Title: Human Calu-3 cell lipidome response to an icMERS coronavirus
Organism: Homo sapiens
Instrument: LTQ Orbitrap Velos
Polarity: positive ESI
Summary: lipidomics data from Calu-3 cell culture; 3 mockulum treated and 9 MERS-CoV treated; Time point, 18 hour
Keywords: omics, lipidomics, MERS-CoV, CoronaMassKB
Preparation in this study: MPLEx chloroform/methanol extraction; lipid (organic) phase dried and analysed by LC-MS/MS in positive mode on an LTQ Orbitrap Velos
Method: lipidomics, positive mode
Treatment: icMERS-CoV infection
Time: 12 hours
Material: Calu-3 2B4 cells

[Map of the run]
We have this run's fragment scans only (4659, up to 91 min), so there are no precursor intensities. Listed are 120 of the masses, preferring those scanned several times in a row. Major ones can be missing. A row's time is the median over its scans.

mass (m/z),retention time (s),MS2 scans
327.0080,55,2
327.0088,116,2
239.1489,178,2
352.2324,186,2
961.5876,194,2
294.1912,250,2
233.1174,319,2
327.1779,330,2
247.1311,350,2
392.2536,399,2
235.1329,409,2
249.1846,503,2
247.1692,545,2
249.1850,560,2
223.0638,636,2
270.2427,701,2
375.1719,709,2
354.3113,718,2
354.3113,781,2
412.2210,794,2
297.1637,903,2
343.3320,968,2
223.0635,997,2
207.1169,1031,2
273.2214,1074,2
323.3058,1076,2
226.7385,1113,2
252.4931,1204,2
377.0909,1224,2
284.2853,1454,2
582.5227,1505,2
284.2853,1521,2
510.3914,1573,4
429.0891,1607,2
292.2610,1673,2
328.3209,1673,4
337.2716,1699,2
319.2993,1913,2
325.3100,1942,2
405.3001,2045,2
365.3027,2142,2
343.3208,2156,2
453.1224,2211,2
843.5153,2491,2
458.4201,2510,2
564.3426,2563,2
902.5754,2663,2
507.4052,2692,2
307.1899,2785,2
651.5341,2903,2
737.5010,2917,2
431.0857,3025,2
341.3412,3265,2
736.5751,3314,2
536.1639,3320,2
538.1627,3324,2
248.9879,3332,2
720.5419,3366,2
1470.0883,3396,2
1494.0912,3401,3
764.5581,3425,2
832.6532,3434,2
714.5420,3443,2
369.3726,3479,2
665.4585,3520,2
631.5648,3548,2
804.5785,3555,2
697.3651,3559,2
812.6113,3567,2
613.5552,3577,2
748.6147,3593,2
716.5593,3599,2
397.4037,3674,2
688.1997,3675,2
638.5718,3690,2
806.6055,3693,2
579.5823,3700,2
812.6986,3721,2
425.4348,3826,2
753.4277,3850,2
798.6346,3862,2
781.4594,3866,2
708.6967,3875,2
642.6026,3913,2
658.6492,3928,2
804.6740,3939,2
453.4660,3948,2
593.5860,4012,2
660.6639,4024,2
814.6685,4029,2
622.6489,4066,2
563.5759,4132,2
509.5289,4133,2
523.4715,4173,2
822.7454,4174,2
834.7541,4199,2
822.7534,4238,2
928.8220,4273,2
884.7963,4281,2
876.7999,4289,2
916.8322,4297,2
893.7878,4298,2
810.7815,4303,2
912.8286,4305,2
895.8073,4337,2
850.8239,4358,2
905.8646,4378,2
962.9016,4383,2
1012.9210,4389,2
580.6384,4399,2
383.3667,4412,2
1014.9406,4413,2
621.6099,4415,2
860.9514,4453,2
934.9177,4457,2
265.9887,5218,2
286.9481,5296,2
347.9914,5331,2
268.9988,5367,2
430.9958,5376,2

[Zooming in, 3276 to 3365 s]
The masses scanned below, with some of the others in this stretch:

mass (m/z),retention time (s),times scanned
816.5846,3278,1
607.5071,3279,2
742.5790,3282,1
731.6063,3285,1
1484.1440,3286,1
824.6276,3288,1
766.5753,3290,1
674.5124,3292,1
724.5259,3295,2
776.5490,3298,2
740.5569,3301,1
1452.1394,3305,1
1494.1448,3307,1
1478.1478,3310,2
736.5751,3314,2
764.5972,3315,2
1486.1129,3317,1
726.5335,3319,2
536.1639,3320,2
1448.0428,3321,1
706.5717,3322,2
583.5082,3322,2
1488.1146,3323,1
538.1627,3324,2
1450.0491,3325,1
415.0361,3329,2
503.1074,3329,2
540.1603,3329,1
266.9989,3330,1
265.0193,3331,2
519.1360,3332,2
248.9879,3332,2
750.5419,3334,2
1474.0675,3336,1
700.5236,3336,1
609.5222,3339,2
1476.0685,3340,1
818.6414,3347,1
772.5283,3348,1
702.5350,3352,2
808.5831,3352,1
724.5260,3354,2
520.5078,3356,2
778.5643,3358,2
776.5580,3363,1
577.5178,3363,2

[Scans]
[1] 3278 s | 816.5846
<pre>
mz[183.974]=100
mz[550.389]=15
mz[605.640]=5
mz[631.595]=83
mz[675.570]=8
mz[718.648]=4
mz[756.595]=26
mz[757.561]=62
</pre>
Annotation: Tentatively the lipid PC O-38:5 (C46H84NO7P, [M+Na]+). This ion alone may not settle the call. (p = 0.55)

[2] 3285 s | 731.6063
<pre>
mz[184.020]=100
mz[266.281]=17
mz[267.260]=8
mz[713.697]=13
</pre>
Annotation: Ion formula C41H84N2O6P+; adduct and structure open. A better scan would help confirm this.

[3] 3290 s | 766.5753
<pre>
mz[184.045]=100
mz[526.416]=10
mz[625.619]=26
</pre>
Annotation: Tentative composition C44H81NO7P+. A better scan would help confirm this.

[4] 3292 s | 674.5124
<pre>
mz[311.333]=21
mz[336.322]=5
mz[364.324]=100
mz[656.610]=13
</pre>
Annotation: Tentative composition C37H73NO7P+. (p = 0.57)

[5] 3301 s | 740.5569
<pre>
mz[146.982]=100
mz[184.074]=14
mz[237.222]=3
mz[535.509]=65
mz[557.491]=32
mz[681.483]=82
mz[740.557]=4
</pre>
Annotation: Tentatively the lipid PC O-32:1 (C40H80NO7P, [M+Na]+). (p = 0.55).
Assigned peaks: 146.982 C2H5NaO4P+; 681.483 C37H71NaO7P+ (loss of C3H9N); 740.557 precursor

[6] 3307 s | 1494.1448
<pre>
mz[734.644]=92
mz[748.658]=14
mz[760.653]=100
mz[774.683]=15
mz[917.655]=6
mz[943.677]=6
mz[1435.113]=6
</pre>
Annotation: Tentative composition C80H164N2NaO16P2+. This ion alone may not settle the call. Some main peaks are unassigned, so the spectrum may be mixed.

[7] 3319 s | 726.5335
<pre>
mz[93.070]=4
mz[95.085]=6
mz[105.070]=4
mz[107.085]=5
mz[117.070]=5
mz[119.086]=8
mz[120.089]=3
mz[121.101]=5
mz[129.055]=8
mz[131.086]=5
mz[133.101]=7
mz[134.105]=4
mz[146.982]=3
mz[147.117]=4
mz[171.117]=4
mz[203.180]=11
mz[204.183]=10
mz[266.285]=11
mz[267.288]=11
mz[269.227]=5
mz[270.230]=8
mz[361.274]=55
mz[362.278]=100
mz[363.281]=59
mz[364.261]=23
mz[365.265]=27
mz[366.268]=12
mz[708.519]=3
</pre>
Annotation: Tentative composition C41H75NO7P+. What was isolated is the M+2 isotope of that ion. (p = 0.76)

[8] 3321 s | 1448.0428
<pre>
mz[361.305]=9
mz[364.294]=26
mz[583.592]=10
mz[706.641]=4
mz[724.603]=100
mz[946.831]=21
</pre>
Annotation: Tentative composition C82H149N2O14P2+. This ion alone may not settle the call. Some main peaks are unassigned, so the spectrum may be mixed.

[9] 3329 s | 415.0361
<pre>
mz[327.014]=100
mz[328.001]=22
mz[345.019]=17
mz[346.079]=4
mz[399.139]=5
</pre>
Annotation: Likely inorganic or metal-containing ion. A better scan would help confirm this. (p = 0.78)

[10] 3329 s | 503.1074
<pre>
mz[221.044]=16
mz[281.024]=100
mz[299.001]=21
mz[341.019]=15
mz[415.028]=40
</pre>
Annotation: Likely siloxane background ion. A better scan would help confirm this. (p = 0.93)

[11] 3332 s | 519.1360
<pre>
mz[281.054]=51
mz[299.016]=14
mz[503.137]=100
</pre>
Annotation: Likely siloxane background ion. A better scan would help confirm this. (p = 0.93)

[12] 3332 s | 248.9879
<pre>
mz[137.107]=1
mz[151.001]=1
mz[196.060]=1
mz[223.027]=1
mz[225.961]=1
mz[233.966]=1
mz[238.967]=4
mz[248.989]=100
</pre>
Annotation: Likely inorganic or metal-containing ion. A better scan would help confirm this. (p = 0.78)

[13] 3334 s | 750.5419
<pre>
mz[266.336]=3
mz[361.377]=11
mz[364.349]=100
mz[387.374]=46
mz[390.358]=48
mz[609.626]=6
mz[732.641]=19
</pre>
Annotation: Ion formula C43H77NO7P+; adduct and structure open. A better scan would help confirm this. Some main peaks are unassigned, so the spectrum may be mixed.

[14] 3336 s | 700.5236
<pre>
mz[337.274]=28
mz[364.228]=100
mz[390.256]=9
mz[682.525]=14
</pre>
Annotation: Tentative composition C39H75NO7P+. A better scan would help confirm this. (p = 0.65).
Assigned peaks: 337.274 C21H37O3+; 364.228 C24H30NO2+

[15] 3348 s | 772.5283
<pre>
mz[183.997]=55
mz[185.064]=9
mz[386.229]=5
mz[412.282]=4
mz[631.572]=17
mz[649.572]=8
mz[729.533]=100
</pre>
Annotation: Tentative composition C43H76NNaO7P+. A better scan would help confirm this. Some main peaks are unassigned, so the spectrum may be mixed.

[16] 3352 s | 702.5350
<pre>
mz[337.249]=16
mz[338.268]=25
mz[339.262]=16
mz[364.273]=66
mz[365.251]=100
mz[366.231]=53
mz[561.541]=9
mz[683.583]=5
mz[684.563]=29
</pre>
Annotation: Tentative composition C39H75NO7P+. What was isolated is the M+2 isotope of that ion. (p = 0.74)

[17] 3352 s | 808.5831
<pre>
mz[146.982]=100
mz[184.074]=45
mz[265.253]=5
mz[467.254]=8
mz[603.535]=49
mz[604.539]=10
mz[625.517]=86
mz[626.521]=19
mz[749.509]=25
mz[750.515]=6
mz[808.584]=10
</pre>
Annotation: Ion formula C44H84NNaO8P+; adduct and structure open. (p = 0.95).
Assigned peaks: 146.982 C2H5NaO4P+; 265.253 C18H33O+; 467.254 C23H41NaO6P+; 749.509 C41H75NaO8P+ (loss of C3H9N); 808.584 precursor

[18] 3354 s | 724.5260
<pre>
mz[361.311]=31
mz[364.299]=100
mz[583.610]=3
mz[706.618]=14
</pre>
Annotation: Tentative composition C41H75NO7P+. (p = 0.72).
Assigned peaks: 361.311 C24H41O2+; 364.299 C26H38N+

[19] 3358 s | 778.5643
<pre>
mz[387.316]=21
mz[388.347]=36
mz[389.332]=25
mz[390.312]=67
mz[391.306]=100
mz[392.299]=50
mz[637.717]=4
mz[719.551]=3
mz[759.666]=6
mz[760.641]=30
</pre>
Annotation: Tentative composition C45H79NO7P+. What was isolated is the M+2 isotope of that ion.

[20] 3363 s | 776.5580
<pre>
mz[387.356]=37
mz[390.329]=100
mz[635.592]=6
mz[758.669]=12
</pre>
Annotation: Tentatively the lipid PE O-40:7 (C45H78NO7P, [M+H]+). A better scan would help confirm this. (p = 0.66)

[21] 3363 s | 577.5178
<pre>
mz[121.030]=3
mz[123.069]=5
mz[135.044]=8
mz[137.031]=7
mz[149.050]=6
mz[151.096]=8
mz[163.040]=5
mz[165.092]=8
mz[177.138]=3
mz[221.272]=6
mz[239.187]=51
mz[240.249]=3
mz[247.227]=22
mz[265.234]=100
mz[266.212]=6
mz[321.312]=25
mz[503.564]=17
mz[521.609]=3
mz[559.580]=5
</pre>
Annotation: Ion formula C37H69O4+; adduct and structure open. A better scan would help confirm this.

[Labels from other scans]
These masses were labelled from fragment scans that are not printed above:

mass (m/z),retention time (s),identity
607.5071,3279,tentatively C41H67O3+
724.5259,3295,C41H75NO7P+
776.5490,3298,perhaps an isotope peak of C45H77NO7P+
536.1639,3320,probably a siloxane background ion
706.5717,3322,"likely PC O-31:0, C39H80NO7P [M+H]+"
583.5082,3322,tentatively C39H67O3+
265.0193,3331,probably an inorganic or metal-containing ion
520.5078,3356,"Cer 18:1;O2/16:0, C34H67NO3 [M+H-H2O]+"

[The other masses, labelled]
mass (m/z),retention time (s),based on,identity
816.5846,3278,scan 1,"tentatively PC O-38:5, C46H84NO7P [M+Na]+"
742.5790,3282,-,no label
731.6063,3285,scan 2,probably C41H84N2O6P+
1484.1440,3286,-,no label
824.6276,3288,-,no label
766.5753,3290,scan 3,tentatively C44H81NO7P+
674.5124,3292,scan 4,tentatively C37H73NO7P+
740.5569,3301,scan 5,"tentatively PC O-32:1, C40H80NO7P [M+Na]+"
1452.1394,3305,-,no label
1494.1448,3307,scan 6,tentatively C80H164N2NaO16P2+ (the spectrum may be mixed)
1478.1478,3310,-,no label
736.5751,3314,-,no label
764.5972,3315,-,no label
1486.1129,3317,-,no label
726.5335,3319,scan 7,perhaps an isotope peak of C41H75NO7P+
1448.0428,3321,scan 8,tentatively C82H149N2O14P2+ (the spectrum may be mixed)
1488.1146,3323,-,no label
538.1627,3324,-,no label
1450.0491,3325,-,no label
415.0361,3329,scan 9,probably an inorganic or metal-containing ion
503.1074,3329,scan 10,probably a siloxane background ion
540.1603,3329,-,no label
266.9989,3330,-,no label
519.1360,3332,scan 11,probably a siloxane background ion
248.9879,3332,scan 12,probably an inorganic or metal-containing ion
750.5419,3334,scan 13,probably C43H77NO7P+ (the spectrum may be mixed)
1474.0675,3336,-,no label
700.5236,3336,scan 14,tentatively C39H75NO7P+
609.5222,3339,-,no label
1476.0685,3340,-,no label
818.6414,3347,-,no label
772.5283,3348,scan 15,tentatively C43H76NNaO7P+ (the spectrum may be mixed)
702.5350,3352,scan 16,perhaps an isotope peak of C39H75NO7P+
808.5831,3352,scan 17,C44H84NNaO8P+
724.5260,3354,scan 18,tentatively C41H75NO7P+
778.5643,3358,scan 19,perhaps an isotope peak of C45H79NO7P+
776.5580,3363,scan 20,"tentatively PE O-40:7, C45H78NO7P [M+H]+"
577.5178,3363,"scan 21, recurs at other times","probably C37H69O4+ (perhaps background, or a peak's tail)"